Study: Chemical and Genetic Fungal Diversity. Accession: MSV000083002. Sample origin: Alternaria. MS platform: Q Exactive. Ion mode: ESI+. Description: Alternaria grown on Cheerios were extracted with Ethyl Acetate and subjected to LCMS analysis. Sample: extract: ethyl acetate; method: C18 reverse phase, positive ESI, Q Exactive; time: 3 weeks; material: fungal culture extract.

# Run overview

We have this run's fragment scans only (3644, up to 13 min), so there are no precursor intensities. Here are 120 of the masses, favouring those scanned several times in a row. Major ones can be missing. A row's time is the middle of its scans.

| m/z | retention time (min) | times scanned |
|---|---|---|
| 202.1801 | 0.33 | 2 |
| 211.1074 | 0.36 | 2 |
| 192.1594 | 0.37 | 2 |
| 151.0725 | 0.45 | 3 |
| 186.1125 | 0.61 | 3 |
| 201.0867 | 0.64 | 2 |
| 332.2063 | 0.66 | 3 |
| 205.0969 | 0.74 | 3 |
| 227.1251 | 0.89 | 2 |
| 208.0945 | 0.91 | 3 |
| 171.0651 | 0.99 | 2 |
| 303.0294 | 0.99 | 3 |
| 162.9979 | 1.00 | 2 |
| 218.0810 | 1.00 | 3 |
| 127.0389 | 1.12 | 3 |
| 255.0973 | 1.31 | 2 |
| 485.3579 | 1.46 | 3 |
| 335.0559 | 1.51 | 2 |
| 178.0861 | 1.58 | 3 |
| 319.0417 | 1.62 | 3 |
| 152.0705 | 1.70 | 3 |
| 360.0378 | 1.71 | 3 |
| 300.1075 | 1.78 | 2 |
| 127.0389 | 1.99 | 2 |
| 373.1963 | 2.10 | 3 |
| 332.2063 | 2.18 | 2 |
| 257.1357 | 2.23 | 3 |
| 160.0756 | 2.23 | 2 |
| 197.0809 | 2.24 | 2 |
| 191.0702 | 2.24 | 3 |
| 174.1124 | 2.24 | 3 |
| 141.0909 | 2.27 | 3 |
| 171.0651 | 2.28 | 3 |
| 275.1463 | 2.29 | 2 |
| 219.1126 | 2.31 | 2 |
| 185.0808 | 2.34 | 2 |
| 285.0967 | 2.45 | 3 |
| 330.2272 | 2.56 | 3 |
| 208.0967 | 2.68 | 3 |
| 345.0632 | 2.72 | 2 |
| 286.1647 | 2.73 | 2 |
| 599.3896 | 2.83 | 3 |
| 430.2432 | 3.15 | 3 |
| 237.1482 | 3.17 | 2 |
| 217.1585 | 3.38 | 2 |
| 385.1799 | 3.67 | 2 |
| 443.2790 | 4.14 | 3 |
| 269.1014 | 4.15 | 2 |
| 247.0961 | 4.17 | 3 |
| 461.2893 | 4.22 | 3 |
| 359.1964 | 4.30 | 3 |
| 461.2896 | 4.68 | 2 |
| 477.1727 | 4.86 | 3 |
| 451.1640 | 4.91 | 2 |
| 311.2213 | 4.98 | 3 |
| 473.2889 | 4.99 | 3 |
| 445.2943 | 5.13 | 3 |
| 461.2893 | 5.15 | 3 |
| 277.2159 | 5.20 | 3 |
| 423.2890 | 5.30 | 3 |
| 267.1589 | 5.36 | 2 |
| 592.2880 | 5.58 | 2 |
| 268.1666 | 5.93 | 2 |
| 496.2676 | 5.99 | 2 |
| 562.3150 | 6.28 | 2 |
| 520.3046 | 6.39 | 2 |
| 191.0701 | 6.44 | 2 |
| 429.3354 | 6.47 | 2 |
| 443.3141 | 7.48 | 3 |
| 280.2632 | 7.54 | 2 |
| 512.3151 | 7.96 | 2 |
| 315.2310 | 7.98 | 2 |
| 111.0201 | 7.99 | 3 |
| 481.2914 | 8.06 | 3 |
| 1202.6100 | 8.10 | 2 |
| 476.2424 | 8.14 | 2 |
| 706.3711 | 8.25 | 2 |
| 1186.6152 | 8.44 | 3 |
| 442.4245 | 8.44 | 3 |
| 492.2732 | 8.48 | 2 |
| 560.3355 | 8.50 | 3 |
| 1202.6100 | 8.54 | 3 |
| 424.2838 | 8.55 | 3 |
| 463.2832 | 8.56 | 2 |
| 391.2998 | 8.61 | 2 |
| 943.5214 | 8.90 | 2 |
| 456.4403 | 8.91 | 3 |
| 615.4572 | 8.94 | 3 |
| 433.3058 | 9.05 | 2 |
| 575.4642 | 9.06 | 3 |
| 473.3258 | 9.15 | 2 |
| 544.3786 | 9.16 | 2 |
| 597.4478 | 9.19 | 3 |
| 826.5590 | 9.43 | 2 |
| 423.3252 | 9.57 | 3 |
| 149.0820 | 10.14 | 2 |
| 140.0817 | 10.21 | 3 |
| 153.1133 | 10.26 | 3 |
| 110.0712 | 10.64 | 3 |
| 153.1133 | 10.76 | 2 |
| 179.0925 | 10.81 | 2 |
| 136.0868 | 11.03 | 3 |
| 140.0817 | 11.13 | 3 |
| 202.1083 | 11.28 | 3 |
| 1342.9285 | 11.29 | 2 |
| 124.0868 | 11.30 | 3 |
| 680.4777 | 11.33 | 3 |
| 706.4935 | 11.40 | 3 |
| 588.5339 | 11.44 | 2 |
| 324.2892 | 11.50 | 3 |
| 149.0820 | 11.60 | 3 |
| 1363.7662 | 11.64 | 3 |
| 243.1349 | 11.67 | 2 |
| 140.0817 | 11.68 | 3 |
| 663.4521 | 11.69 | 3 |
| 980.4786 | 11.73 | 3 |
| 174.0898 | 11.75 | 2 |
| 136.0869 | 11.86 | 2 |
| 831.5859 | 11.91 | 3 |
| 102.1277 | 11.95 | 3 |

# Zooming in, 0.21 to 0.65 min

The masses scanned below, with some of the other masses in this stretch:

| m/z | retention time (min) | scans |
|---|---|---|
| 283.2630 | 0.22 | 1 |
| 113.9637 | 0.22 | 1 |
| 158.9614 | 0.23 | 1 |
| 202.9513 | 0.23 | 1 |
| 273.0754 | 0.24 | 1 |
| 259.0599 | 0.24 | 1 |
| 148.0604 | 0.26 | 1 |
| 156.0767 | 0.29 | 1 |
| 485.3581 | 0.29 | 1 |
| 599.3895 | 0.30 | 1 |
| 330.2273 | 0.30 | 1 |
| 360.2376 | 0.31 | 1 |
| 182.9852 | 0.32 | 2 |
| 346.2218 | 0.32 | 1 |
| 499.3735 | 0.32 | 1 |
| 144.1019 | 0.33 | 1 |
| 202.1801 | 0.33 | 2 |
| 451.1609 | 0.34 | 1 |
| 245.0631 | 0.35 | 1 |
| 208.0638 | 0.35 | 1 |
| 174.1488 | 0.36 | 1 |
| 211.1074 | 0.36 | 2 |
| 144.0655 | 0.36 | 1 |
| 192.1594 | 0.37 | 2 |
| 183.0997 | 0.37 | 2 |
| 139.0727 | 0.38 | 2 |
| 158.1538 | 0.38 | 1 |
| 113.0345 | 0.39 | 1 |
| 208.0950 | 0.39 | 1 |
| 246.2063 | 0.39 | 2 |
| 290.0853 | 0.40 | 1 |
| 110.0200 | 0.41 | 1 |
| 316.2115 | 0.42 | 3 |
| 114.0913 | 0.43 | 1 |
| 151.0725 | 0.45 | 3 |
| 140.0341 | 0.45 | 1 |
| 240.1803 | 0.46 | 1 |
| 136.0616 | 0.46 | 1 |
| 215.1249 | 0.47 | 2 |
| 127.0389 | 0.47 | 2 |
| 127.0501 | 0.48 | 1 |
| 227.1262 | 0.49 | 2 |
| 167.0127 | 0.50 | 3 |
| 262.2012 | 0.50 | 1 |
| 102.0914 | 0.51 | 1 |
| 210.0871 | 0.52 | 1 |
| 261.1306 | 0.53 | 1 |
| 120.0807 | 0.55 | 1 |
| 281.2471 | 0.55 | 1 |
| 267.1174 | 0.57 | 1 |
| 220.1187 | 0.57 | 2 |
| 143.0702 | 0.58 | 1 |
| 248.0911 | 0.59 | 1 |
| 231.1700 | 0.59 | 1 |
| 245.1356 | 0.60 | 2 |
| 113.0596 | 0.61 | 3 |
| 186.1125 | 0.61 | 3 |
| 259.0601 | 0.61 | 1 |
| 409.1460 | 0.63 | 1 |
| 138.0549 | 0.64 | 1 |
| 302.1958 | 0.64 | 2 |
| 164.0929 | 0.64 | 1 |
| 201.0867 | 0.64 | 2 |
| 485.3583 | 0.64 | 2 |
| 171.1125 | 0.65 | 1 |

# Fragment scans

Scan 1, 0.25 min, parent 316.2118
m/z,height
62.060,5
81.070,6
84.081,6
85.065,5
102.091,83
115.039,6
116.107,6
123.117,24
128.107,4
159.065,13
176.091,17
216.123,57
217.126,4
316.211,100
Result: [M+H]+ of C16H29NO5; a weak lead is COC(=O)CCC(=O)OCCN1C(C)(C)CC(O)CC1(C)C or something close to it. Estimated probability 0.52.
Structure candidates for C16H29NO5 [M+H]+, most likely first:
  COC(=O)CCC(=O)OCCN1C(C)(C)CC(O)CC1(C)C 16%
  C=C(CC(=O)OC)OOCCN1C(C)(C)CC(O)CC1(C)C 6%
  COC(=O)CCC(=O)OCCN1C(C)(C)CCC(O)C1(C)C 5%
  COC(=O)CCC(=O)OC1CC(C)(C)N(CCO)C(C)(C)C1 (in silico) 3%
  other 70%
Annotated peaks:
  62.060 C2H8NO+
  81.070 C6H9+
  84.081 C5H10N+
  85.065 C5H9O+
  102.091 C5H12NO+
  115.039 C5H7O3+
  116.107 C6H14NO+
  123.117 C9H15+
  128.107 C7H14NO+
  159.065 C7H11O4+
  176.091 C7H14NO4+
  216.123 C10H18NO4+
  316.211 C16H30NO5+ precursor

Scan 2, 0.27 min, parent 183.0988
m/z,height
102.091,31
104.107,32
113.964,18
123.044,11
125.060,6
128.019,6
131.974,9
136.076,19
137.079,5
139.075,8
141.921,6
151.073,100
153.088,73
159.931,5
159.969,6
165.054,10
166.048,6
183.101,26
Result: Tentative composition C6H11N6O+. Possibly formed in the source. Estimated probability 0.89.

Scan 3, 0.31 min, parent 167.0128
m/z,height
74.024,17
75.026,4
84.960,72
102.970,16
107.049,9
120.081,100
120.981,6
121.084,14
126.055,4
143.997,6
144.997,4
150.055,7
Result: Reads as calcium adduct ion (CaC5H7N2O2+). A better scan would help confirm this. Estimated probability 0.84.

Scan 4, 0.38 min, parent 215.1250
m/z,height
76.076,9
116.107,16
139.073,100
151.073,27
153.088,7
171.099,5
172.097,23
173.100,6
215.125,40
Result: Tentatively 2-N,4-N-bis(methoxymethyl)-1,3,5-triazine-2,4,6-triamine, COCNc1nc(N)nc(NCOC)n1 (C7H14N6O2, [M+H]+). Estimated probability 0.67.
Structure candidates for C7H14N6O2 [M+H]+, most likely first:
  2-N,4-N-bis(methoxymethyl)-1,3,5-triazine-2,4,6-triamine, COCNc1nc(N)nc(NCOC)n1 67%
  2-N,2-N-bis(methoxymethyl)-1,3,5-triazine-2,4,6-triamine, COCN(COC)c1nc(N)nc(N)n1 10%
  other 23%
Annotated peaks:
  76.076 C3H10NO+
  215.125 C7H15N6O2+ precursor

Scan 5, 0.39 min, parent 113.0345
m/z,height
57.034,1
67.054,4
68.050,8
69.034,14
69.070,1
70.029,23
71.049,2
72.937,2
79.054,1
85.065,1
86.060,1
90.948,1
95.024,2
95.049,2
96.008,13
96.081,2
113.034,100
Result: Likely Uracil, O=c1cc[nH]c(=O)[nH]1 (C4H4N2O2, [M+H]+). Estimated probability 0.78.
Structure candidates for C4H4N2O2 [M+H]+, most likely first:
  Uracil, O=c1cc[nH]c(=O)[nH]1 78%
  other 22%
Annotated peaks:
  57.034 C3H5O+ (loss of CN2O)
  70.029 C3H4NO+ (loss of HNCO)
  95.024 C4H3N2O+ (loss of H2O)
  96.008 C4H2NO2+ (loss of NH3)
  113.034 C4H5N2O2+ precursor

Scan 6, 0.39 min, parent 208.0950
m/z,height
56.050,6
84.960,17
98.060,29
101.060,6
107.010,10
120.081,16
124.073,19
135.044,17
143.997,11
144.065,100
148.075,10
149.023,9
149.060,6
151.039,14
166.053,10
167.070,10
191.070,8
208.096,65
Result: Fragments with one fitting formula: 144.065 C6H10NO3+, 120.081 C8H10N+, 101.060 C5H9O2+, 98.060 C5H8NO+, 56.050 C3H6N+. Possible markers: 120.081 (phenylalanine immonium).

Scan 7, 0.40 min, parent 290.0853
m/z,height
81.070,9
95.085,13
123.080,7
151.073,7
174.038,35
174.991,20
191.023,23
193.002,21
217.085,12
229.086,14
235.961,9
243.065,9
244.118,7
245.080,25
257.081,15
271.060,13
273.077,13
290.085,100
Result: Likely metal adduct ion. Estimated probability 0.65.

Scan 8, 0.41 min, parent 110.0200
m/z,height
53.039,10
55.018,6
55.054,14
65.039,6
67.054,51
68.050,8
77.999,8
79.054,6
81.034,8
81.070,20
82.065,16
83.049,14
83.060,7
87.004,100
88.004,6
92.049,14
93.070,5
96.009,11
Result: Fragments with one fitting formula: 65.039 C5H5+, 55.018 C3H3O+.

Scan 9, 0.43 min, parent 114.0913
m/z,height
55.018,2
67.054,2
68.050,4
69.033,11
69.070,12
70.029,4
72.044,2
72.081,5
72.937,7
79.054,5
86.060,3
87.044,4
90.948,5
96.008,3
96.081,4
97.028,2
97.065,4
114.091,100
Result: Likely formula C6H11NO ([M+H]+, ion C6H12NO+). Estimated probability 0.77.
Structure candidates for C6H11NO [M+H]+, most likely first:
  Caprolactam, OC1=NCCCCC1 25%
  3-iminohexan-2-one, CCCC(=N)C(C)=O 5%
  other 70%
Annotated peaks:
  55.018 C3H3O+ (loss of C3H9N)
  67.054 C5H7+ (loss of CH5NO)
  68.050 C4H6N+ (loss of C2H6O)
  69.033 C4H5O+ (loss of C2H7N)
  69.070 C5H9+ (loss of CH3NO)
  70.029 C3H4NO+ (loss of C3H8)
  72.044 C3H6NO+ (loss of C3H6)
  72.081 C4H10N+ (loss of C2H2O)
  79.054 C6H7+ (loss of H2O + NH3)
  86.060 C4H8NO+ (loss of C2H4)
  96.081 C6H10N+ (loss of H2O)
  97.065 C6H9O+ (loss of NH3)
  114.091 C6H12NO+ precursor

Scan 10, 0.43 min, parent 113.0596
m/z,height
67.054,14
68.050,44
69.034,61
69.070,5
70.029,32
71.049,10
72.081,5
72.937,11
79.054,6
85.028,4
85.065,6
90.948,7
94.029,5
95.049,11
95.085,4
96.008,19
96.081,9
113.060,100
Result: Composition C6H9O2+; not identified further.

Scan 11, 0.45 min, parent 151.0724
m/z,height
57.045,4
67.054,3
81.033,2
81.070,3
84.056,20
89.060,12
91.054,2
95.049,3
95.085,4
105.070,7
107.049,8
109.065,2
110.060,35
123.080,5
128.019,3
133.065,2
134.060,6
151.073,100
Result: Tentative composition C7H12NaO2+. Another ion of the same compound would help confirm this.

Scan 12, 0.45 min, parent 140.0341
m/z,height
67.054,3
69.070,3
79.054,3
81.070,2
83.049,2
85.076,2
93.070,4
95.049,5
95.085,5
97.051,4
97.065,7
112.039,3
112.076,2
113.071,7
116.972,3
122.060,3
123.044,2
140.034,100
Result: Tentative composition C6H6NO3+. A better scan would help confirm this.

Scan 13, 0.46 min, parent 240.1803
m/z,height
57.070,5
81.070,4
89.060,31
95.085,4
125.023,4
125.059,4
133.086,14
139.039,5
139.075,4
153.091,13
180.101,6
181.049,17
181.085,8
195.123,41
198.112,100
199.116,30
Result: Tentative composition C10H26NO5+. A better scan would help confirm this. Much of the strong signal is not assigned to this ion.

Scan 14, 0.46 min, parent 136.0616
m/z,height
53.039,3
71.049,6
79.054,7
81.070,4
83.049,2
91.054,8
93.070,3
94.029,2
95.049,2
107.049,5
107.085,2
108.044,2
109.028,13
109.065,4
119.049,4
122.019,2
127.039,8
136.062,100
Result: Tentative composition C5H6N5+. Possibly formed in the source.

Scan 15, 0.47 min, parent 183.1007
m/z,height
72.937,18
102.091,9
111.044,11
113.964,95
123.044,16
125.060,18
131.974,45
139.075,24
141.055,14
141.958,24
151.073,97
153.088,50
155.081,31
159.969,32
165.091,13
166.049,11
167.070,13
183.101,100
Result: Tentative composition C10H15O3+. A better scan would help confirm this. Much of the strong signal is not assigned to this ion.

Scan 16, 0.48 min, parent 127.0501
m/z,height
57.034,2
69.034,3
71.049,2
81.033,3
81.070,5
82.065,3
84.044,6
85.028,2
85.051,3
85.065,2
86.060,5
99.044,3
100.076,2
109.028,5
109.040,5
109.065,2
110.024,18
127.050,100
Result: Likely Thymine, Cc1cnc(O)nc1O (C5H6N2O2, [M+H]+). Estimated probability 0.84.
Structure candidates for C5H6N2O2 [M+H]+, most likely first:
  Thymine, Cc1cnc(O)nc1O 84%
  other 16%
Annotated peaks:
  57.034 C3H5O+ (loss of C2H2N2O)
  69.034 C4H5O+ (loss of CH2N2O)
  71.049 C4H7O+ (loss of CN2O)
  84.044 C4H6NO+ (loss of HNCO)
  85.028 C4H5O2+ (loss of CH2N2)
  109.040 C5H5N2O+ (loss of H2O)
  110.024 C5H4NO2+ (loss of NH3)
  127.050 C5H7N2O2+ precursor

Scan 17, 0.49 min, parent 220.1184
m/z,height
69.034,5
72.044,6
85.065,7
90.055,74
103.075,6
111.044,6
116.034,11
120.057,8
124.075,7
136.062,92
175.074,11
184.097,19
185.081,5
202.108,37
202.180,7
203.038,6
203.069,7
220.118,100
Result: Likely Zeatin, CC(=CCNc1nc[nH]c2ncnc1-2)CO (C10H13N5O, [M+H]+). Estimated probability 0.88.
Structure candidates for C10H13N5O [M+H]+, most likely first:
  Zeatin, CC(=CCNc1nc[nH]c2ncnc1-2)CO 88%
  other 12%
Annotated peaks:
  69.034 C4H5O+
  72.044 C3H6NO+
  85.065 C5H9O+ (*CC=C(C)CO)
  124.075 C7H10NO+ (loss of C3H4N4)
  136.062 C5H6N5+ protonated adenine
  175.074 C9H9N3O+•
  185.081 C10H9N4+ (loss of H2O + NH3)
  202.108 C10H12N5+ (loss of H2O)
  220.118 C10H14N5O+ precursor

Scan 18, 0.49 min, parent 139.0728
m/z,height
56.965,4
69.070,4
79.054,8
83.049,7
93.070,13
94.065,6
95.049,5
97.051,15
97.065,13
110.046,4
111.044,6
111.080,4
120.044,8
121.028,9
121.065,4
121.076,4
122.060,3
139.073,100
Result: Composition C4H7N6+; not identified further. A better scan would help confirm this.

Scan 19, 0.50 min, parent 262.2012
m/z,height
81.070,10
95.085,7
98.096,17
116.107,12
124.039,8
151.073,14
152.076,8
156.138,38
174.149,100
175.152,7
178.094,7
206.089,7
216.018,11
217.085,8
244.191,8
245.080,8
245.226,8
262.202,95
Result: Likely formula C13H27NO4 ([M+H]+, ion C13H28NO4+). Estimated probability 0.70.
Annotated peaks:
  81.070 C6H9+
  95.085 C7H11+
  98.096 C6H12N+
  116.107 C6H14NO+
  156.138 C9H18NO+
  174.149 C9H20NO2+ (loss of C4H8O2)
  262.202 C13H28NO4+ precursor

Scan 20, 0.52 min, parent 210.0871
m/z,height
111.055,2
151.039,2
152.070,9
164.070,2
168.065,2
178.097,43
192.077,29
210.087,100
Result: Composition C9H12N3O3+; not identified further.

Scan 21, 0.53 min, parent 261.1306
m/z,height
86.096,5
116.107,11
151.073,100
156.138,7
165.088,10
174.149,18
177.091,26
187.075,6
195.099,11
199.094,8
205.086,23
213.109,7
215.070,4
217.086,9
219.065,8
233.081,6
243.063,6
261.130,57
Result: Tentative composition C10H22NaO6+. Another ion of the same compound would help confirm this. Estimated probability 0.65.
Annotated peaks:
  199.094 C8H16NaO4+ (loss of C2H6O2)
  213.109 C9H18NaO4+ (loss of CH4O2)
  261.130 C10H22NaO6+ precursor

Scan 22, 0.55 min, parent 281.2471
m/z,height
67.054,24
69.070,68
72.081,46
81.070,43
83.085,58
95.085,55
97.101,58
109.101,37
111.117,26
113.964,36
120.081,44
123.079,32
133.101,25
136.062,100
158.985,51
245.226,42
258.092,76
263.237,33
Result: Neutral losses: H2O to 263.237, 2 H2O to 245.226. Fragments with one fitting formula: 111.117 C8H15+, 109.101 C8H13+, 97.101 C7H13+, 95.085 C7H11+, 83.085 C6H11+, 81.070 C6H9+, 72.081 C4H10N+, 69.070 C5H9+, 67.054 C5H7+.

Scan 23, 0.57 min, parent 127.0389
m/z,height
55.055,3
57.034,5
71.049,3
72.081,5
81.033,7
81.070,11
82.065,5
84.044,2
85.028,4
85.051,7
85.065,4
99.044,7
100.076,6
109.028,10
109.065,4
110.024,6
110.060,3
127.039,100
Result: Composition C6H7O3+; not identified further.

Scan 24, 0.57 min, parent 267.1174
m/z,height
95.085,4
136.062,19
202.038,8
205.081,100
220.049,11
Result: Likely formula C8H16N6O3 ([M+Na]+, ion C8H16N6NaO3+). Estimated probability 0.76.
Structure candidates for C8H16N6O3 [M+Na]+, most likely first:
  COCN(COC)c1nc(N)nc(NCO)n1 47%
  COCNc1nc(NCO)nc(NCOC)n1 10%
  COCNc1nc(N)nc(N(CO)COC)n1 5%
  other 38%
Annotated peaks:
  136.062 C5H6N5+
  205.081 C6H10N6NaO+ (loss of C2H6O2)

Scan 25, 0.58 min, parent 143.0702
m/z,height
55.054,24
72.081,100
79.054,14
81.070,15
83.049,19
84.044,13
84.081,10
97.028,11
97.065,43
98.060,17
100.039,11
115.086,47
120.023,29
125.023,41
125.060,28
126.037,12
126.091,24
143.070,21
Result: Neutral losses: H2O to 125.060, CH2O2 to 97.065, C2H4O2 to 83.049, CH2O2 + H2O to 79.054. Fragments with one fitting formula: 125.060 C7H9O2+, 100.039 C4H6NO2+, 98.060 C5H8NO+, 97.065 C6H9O+, 97.028 C5H5O2+, 84.044 C4H6NO+, 83.049 C5H7O+, 81.070 C6H9+, 79.054 C6H7+, 55.054 C4H7+.

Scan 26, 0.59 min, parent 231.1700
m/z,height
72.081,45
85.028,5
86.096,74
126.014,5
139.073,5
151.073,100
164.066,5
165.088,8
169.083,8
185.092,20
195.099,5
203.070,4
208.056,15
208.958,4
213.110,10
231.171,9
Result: Composition C11H23N2O3+; not identified further. A better scan would help confirm this.

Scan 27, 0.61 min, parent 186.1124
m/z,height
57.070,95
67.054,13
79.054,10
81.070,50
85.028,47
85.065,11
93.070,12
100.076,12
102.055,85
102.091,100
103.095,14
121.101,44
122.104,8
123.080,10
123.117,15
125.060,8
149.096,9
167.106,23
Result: Likely formula C9H15NO3 ([M+H]+, ion C9H16NO3+). Estimated probability 0.83.
Structure candidates for C9H15NO3 [M+H]+, most likely first:
  CC(=O)CC(=O)NC(=O)CC(C)C (in silico) 7%
  2-methyl-N-(3-oxobutanoyl)butanamide, CCC(C)C(=O)NC(=O)CC(C)=O 6%
  N-(3-oxobutanoyl)pentanamide, CCCCC(=O)NC(=O)CC(C)=O 4%
  other 83%
Annotated peaks:
  57.070 C4H9+
  67.054 C5H7+
  79.054 C6H7+
  81.070 C6H9+
  85.028 C4H5O2+
  85.065 C5H9O+
  93.070 C7H9+ (loss of C2H7NO3)
  100.076 C5H10NO+ (loss of C4H6O2)
  102.055 C4H8NO2+ (loss of C5H8O)
  102.091 C5H12NO+ (loss of C4H4O2)
  123.080 C8H11O+ (loss of CH5NO2)
  125.060 C7H9O2+ (loss of C2H7NO)

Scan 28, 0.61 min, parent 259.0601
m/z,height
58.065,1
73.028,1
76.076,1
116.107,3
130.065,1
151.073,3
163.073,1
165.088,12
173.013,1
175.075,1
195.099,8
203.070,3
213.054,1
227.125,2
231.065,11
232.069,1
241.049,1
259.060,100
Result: Composition C14H11O5+; not identified further. A better scan would help confirm this.

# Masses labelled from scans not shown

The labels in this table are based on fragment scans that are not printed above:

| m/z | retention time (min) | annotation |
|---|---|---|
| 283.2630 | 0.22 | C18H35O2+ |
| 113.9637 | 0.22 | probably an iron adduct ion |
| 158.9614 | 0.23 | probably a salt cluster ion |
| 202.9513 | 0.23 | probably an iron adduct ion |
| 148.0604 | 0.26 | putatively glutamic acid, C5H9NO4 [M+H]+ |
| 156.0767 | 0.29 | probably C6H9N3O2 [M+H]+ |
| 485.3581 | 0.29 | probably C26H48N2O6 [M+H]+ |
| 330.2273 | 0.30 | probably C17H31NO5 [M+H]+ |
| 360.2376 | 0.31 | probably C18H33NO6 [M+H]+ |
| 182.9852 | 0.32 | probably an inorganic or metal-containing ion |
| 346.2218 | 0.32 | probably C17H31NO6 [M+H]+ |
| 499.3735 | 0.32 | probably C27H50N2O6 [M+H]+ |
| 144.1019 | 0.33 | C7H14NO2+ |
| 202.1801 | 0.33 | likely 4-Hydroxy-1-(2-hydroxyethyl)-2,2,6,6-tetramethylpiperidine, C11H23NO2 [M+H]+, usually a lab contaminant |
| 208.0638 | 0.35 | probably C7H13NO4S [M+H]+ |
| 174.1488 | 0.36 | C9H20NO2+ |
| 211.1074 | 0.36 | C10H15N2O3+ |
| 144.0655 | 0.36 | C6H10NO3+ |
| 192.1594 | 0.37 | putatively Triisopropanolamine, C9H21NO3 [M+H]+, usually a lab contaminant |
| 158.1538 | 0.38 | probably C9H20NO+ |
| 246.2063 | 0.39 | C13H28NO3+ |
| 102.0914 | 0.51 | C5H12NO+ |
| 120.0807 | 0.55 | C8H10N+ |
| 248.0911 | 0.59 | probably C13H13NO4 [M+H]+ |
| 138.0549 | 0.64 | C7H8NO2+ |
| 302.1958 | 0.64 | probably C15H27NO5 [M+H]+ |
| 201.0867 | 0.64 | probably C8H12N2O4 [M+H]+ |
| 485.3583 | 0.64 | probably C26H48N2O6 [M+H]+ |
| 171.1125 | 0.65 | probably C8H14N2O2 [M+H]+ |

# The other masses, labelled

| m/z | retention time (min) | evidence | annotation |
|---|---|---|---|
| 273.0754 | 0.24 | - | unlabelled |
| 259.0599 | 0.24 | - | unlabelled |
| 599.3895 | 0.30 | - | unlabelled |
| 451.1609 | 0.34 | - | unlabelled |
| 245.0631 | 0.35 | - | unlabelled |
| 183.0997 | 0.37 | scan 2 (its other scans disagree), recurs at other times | tentatively C6H11N6O+ (perhaps background, or a peak's tail) |
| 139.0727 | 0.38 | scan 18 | probably C4H7N6+ |
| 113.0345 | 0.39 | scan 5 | likely Uracil, C4H4N2O2 [M+H]+ |
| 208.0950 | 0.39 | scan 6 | unlabelled |
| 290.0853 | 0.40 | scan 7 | probably a metal adduct ion |
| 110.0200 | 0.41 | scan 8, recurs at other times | unlabelled (perhaps background, or a peak's tail) |
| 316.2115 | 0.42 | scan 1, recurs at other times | tentatively COC(=O)CCC(=O)OCCN1C(C)(C)CC(O)CC1(C)C or an isomer, C16H29NO5 [M+H]+, usually a lab contaminant (perhaps background, or a peak's tail) |
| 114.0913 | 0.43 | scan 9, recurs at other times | probably C6H11NO [M+H]+ (perhaps background, or a peak's tail) |
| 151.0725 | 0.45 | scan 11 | tentatively C7H12NaO2+ |
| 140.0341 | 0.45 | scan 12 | tentatively C6H6NO3+ |
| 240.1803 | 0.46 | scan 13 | tentatively C10H26NO5+ (the spectrum may be mixed) |
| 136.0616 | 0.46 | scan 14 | tentatively C5H6N5+ |
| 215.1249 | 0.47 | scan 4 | tentatively 2-N,4-N-bis(methoxymethyl)-1,3,5-triazine-2,4,6-triamine, C7H14N6O2 [M+H]+, usually a lab contaminant |
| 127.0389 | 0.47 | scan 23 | probably C6H7O3+ |
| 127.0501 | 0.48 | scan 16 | likely Thymine, C5H6N2O2 [M+H]+ |
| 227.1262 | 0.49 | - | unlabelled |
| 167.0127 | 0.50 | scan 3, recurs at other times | probably a calcium adduct ion (perhaps background, or a peak's tail) |
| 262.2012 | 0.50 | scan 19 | probably C13H27NO4 [M+H]+ |
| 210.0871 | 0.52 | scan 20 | probably C9H12N3O3+ |
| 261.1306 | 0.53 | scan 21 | tentatively C10H22NaO6+ |
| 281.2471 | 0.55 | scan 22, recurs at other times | unlabelled (perhaps background, or a peak's tail) |
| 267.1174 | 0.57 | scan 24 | probably C8H16N6O3 [M+Na]+ |
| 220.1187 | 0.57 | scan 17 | likely Zeatin, C10H13N5O [M+H]+ |
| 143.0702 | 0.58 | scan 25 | unlabelled |
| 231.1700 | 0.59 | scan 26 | probably C11H23N2O3+ |
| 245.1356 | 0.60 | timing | probably [M+H]+ of the molecule that gives 267.1174 (C8H16N6O3) |
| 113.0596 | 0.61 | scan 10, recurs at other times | probably C6H9O2+ (perhaps background, or a peak's tail) |
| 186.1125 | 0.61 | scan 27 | probably C9H15NO3 [M+H]+ |
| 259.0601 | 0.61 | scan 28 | probably C14H11O5+ |
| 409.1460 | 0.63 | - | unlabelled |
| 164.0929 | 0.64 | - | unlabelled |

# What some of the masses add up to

- At 0.57 min, 2 masses probably come from one molecule, C8H16N6O3: 267.1174 [M+Na]+ and 245.1356 [M+H]+.